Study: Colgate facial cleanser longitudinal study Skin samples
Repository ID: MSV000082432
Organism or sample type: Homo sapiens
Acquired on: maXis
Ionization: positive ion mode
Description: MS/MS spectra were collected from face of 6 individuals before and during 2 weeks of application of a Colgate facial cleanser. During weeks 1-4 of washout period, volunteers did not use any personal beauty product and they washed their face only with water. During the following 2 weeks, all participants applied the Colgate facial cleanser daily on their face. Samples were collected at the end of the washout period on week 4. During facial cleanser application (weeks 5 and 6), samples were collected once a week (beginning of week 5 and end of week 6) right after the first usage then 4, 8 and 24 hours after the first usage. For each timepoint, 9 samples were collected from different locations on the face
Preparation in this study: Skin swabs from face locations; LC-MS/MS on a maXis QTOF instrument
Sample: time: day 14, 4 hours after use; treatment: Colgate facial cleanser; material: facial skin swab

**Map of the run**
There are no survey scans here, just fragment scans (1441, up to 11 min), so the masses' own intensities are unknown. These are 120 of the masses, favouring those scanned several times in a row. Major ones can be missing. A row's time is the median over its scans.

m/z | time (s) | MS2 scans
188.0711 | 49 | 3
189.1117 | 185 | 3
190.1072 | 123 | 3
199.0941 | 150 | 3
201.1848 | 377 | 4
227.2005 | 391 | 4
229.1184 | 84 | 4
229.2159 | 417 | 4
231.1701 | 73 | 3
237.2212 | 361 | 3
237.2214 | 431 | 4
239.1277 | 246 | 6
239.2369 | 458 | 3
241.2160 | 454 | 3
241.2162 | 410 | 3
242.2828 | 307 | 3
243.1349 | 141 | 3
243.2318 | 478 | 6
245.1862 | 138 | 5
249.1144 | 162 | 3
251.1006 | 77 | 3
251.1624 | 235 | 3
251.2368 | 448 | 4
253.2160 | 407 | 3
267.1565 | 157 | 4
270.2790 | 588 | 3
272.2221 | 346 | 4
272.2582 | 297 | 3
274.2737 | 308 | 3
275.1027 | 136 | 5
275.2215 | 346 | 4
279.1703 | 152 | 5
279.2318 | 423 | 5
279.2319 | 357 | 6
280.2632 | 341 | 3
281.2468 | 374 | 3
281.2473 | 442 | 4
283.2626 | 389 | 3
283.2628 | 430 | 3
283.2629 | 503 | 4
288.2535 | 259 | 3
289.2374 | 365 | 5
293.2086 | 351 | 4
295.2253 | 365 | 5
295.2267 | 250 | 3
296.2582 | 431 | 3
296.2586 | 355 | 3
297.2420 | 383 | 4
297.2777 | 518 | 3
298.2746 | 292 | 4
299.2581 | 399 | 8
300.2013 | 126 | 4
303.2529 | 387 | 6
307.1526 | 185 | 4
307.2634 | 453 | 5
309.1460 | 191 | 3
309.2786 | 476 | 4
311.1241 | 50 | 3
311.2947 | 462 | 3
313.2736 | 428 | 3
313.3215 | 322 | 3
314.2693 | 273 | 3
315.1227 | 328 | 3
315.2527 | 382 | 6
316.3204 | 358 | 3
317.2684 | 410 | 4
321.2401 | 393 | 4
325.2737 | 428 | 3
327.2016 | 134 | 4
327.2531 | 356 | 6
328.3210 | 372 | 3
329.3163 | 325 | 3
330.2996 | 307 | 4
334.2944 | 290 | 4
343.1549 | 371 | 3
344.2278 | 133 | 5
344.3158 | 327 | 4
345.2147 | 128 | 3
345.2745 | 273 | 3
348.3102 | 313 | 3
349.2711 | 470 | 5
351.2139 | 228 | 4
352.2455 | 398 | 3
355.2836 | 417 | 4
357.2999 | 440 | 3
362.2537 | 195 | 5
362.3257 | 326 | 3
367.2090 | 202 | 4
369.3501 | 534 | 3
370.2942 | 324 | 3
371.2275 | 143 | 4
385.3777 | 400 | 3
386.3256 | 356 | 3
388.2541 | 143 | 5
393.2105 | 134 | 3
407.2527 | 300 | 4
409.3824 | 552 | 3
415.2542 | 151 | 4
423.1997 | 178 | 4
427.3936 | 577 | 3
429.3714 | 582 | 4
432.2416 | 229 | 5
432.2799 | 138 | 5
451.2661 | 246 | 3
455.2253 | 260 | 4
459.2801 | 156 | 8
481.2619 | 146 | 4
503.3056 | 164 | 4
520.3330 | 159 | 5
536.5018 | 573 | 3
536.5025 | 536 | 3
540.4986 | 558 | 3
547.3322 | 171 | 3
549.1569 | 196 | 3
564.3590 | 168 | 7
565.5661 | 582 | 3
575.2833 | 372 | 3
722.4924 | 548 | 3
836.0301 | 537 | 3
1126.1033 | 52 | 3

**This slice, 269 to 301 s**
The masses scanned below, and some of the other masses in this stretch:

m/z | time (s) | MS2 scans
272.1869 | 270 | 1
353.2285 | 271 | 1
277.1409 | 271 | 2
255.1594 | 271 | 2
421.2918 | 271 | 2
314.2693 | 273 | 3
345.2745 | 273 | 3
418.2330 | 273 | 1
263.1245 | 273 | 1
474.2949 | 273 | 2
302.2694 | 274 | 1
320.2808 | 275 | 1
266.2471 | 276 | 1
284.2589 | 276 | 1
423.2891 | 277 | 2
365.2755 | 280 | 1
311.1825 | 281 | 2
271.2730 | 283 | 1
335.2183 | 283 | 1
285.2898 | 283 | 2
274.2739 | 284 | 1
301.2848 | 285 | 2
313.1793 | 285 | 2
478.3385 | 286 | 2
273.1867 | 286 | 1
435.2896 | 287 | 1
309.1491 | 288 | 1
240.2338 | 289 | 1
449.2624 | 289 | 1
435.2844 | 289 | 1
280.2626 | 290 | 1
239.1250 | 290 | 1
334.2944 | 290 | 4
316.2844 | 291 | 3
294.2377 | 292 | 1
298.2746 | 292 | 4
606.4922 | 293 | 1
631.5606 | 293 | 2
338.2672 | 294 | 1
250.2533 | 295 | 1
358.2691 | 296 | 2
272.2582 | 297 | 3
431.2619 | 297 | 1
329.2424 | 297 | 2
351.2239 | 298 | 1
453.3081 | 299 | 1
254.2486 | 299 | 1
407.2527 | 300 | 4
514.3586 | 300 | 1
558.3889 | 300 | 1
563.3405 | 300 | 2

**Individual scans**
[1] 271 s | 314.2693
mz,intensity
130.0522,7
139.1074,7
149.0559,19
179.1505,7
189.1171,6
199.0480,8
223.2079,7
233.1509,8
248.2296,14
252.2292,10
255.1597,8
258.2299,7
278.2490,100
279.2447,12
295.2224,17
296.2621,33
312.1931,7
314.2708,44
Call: Mass differences fit 2 H2O to 278.2490. Ion formula probably C18H36NO3+.

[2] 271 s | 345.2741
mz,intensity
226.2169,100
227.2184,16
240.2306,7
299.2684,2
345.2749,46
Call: C18H37N2O4+; most likely C18H36N2O4 as [M+H]+. No structure assigned.
Ranked candidates for C18H36N2O4 [M+H]+: CCCCCCCCCCCC(=O)NCCN(CCO)CC(=O)O, p=49%; CCCCCCCCCCCC(=O)N(CCO)CCNCC(=O)O, p=4%; none of these, p=47%

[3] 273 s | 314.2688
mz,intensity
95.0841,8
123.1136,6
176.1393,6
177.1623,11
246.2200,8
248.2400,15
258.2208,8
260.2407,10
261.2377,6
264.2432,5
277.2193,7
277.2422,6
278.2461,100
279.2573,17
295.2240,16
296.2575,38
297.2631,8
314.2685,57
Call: Mass differences fit H2O to 296.2575, 2 H2O to 278.2461. C18H36NO3+; most likely C18H35NO3 as [M+H]+. No structure assigned.

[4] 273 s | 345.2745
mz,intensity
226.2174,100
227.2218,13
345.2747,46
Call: C18H37N2O4+; most likely C18H36N2O4 as [M+H]+. No structure assigned.
Ranked candidates for C18H36N2O4 [M+H]+: CCCCCCCCCCCC(=O)NCCN(CCO)CC(=O)O, p=49%; CCCCCCCCCCCC(=O)N(CCO)CCNCC(=O)O, p=4%; none of these, p=47%

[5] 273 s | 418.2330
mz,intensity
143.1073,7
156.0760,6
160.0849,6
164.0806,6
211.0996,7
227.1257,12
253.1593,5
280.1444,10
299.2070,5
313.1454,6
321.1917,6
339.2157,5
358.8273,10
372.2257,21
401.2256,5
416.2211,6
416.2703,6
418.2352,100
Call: Mass differences fit CH2O2 to 372.2257. Ion formula probably C22H32N3O5+.

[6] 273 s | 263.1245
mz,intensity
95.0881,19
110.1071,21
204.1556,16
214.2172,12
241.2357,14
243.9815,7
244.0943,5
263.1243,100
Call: Ion formula probably C13H20NaO4+. A better scan would help confirm this.

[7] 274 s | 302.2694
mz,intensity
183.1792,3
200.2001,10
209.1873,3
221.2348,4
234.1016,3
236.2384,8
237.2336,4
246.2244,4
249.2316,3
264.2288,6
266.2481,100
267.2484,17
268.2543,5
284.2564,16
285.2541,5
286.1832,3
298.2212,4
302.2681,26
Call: Mass differences fit 2 H2O to 266.2481. Ion formula probably C17H36NO3+. A better scan would help confirm this.

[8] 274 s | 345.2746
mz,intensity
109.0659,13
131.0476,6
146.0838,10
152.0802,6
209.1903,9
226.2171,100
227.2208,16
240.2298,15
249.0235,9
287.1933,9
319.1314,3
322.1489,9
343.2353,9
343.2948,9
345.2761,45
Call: C18H37N2O4+; most likely C18H36N2O4 as [M+H]+. No structure assigned.
Ranked candidates for C18H36N2O4 [M+H]+: CCCCCCCCCCCC(=O)NCCN(CCO)CC(=O)O, p=49%; CCCCCCCCCCCC(=O)N(CCO)CCNCC(=O)O, p=4%; none of these, p=47%

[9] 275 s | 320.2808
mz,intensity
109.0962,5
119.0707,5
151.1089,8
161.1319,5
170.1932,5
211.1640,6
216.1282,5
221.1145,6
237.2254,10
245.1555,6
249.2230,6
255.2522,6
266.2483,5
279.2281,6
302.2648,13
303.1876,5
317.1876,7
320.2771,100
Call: Mass differences fit 3 H2O to 266.2483. Ion formula probably C17H38NO4+. A better scan would help confirm this.

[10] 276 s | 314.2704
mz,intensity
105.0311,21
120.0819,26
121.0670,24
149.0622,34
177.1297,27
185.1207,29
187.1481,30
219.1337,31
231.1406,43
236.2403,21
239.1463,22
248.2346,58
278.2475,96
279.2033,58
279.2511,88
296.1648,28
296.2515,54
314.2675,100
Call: Ion formula C18H36NO3+; adduct and structure open. A better scan would help confirm this. Some main peaks are unassigned, so the spectrum may be mixed.

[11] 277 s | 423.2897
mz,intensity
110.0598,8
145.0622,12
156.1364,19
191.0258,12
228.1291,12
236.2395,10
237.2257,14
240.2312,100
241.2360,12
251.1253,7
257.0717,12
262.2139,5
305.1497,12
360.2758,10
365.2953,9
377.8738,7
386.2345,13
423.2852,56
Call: [M+H]+ of C20H42N2O5S; probably CCCCCCCCCCCC(=O)NCCC[N+](C)(C)CC(O)CS(=O)(=O)[O-] or a near isomer.

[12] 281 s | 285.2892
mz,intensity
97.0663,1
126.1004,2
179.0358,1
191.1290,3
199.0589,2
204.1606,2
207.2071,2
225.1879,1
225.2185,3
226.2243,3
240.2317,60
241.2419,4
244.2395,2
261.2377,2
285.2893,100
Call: Mass differences fit C2H7N to 240.2317. C17H37N2O+; most likely C17H36N2O as [M+H]+. No structure assigned.
Ranked candidates for C17H36N2O [M+H]+: N-[3-(Dimethylamino)propyl]dodecanamide, CCCCCCCCCCCC(=O)NCCCN(C)C, p=39%; N-[2-(dimethylamino)ethyl]tridecanamide, CCCCCCCCCCCCC(=O)NCCN(C)C, p=13%; N-[3-(ethylamino)propyl]dodecanamide, CCCCCCCCCCCC(=O)NCCCNCC, p=4%; none of these, p=44%

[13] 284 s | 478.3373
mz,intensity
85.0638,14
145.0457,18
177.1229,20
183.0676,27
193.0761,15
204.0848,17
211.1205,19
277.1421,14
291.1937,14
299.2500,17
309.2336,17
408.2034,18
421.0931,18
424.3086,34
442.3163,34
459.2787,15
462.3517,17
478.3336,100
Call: Mass differences fit 2 H2O to 442.3163, 3 H2O to 424.3086. Ion formula probably C24H48NO8+.

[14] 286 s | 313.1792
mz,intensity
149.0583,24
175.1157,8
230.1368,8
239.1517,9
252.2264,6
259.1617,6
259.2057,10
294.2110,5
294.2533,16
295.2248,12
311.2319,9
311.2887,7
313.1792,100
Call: Ion formula probably C20H25O3+.

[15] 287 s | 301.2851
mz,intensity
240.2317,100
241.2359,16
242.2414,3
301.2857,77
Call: [M+H]+ of C17H36N2O2; probably lauramidopropyl dimethylamine oxide, CCCCCCCCCCCC(=O)NCCC[N+](C)(C)[O-] or a near isomer. Likely class: Fatty Acyls.

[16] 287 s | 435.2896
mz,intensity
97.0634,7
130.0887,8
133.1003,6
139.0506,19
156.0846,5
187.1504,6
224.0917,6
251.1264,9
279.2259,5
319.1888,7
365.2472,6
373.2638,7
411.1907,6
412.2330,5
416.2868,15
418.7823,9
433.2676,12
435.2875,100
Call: No formula scored well. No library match.

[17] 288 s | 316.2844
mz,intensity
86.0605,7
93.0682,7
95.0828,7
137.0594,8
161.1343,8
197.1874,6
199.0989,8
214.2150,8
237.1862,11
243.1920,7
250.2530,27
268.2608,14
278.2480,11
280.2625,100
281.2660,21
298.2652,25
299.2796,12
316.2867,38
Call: Mass differences fit 2 H2O to 280.2625. C18H38NO3+; most likely C18H37NO3 as [M+H]+. No structure assigned. A better scan would help confirm this.

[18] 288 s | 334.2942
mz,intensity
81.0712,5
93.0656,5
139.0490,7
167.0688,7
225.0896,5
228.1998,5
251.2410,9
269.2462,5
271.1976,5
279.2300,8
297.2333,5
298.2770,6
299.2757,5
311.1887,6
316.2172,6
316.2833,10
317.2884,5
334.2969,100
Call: Mass differences fit H2O to 316.2833. Ion formula probably C18H40NO4+. A better scan would help confirm this.

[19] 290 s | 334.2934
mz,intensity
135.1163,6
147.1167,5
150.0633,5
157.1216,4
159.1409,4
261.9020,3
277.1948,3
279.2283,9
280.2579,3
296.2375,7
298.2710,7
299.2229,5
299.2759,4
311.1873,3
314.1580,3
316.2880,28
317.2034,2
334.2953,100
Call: Mass differences fit 2 H2O to 298.2710. Ion formula probably C18H40NO4+. A better scan would help confirm this.

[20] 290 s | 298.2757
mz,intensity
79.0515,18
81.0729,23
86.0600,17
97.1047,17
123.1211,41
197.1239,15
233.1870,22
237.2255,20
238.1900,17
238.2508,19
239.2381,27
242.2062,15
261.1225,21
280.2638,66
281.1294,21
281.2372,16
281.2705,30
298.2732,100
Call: Mass differences fit H2O to 280.2638. Ion formula C18H36NO2+; adduct and structure open. A better scan would help confirm this.

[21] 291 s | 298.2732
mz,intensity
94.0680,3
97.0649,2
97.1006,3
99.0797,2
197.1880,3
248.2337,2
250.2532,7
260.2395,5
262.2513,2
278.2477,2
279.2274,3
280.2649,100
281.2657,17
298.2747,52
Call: A weak lead: SPB 18:2;O2, C18H35NO2, [M+H]+.

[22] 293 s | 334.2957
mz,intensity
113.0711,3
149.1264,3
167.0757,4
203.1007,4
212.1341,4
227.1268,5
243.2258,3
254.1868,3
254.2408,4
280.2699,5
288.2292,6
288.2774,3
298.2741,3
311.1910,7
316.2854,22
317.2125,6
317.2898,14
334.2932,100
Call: Mass differences fit H2O to 316.2854, 2 H2O to 298.2741. Ion formula probably C18H40NO4+. A better scan would help confirm this.

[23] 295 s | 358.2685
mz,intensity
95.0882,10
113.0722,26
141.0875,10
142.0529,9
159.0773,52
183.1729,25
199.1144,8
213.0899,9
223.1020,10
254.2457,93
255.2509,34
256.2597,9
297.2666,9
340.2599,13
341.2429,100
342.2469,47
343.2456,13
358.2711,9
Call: C18H36N3O4+; most likely C18H35N3O4 as [M+H]+. No structure assigned. Likely class: Carboxylic acids and derivatives.
Ranked candidates for C18H35N3O4 [M+H]+: Citrulline-C12:0, CCCCCCCCCCCC(=O)NC(CCCNC(N)=O)C(=O)O (in silico), p=11%; none of these, p=89%

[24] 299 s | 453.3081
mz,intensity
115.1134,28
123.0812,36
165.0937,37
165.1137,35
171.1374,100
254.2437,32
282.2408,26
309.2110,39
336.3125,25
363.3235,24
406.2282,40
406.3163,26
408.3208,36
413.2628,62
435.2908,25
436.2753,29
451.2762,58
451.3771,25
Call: Ion formula probably C22H45O9+. A better scan would help confirm this.

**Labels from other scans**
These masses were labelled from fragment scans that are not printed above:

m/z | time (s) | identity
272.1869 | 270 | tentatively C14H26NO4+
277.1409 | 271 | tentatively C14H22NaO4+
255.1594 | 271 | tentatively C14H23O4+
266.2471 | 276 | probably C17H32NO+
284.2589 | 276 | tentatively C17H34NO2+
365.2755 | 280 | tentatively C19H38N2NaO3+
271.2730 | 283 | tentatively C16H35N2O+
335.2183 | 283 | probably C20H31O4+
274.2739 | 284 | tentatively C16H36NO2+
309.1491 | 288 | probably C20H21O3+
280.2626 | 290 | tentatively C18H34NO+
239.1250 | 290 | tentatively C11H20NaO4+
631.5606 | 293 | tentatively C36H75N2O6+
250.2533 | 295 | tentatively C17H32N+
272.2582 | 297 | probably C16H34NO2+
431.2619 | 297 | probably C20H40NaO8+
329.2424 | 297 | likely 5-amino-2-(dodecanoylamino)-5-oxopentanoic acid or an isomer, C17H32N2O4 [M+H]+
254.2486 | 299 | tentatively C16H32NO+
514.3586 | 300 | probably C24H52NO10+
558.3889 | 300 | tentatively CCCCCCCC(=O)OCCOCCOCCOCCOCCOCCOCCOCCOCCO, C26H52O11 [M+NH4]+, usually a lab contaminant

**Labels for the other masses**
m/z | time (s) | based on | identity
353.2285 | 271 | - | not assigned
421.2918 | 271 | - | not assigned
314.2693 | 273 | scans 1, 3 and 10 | probably C18H35NO3 [M+H]+
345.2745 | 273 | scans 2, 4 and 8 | probably C18H36N2O4 [M+H]+
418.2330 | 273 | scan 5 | tentatively C22H32N3O5+
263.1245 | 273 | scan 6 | tentatively C13H20NaO4+
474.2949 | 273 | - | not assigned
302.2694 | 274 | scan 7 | tentatively C17H36NO3+
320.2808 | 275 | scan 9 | tentatively C17H38NO4+
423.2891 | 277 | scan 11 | likely CCCCCCCCCCCC(=O)NCCC[N+](C)(C)CC(O)CS(=O)(=O)[O-] or an isomer, C20H42N2O5S [M+H]+, usually a lab contaminant
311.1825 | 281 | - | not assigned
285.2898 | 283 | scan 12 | probably C17H36N2O [M+H]+
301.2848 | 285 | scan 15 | likely lauramidopropyl dimethylamine oxide or an isomer, C17H36N2O2 [M+H]+, usually a lab contaminant
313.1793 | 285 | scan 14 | tentatively C20H25O3+
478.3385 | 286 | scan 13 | tentatively C24H48NO8+
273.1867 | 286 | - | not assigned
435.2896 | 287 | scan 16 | not assigned
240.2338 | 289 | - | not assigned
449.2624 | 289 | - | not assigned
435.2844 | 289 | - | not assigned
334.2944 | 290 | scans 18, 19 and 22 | tentatively C18H40NO4+
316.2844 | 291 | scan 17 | probably C18H37NO3 [M+H]+
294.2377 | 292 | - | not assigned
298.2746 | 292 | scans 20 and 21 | tentatively SPB 18:2;O2, C18H35NO2 [M+H]+
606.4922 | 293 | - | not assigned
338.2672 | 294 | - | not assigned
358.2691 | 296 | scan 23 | probably C18H35N3O4 [M+H]+
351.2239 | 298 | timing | probably [M+Na]+ of the molecule that gives 329.2424 (C17H32N2O4)
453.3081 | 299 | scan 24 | tentatively C22H45O9+
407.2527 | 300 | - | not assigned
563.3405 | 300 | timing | probably [M+Na]+ of the molecule that gives 558.3889 (tentatively CCCCCCCC(=O)OCCOCCOCCOCCOCCOCCOCCOCCOCCO), usually a lab contaminant

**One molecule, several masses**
- At 297 s, 2 masses probably come from one molecule, likely 5-amino-2-(dodecanoylamino)-5-oxopentanoic acid or an isomer (C17H32N2O4): 329.2424 [M+H]+ and 351.2239 [M+Na]+.
- At 300 s, 2 masses probably come from one molecule, tentatively CCCCCCCC(=O)OCCOCCOCCOCCOCCOCCOCCOCCOCCO (C26H52O11), usually a lab contaminant: 558.3889 [M+NH4]+ and 563.3405 [M+Na]+.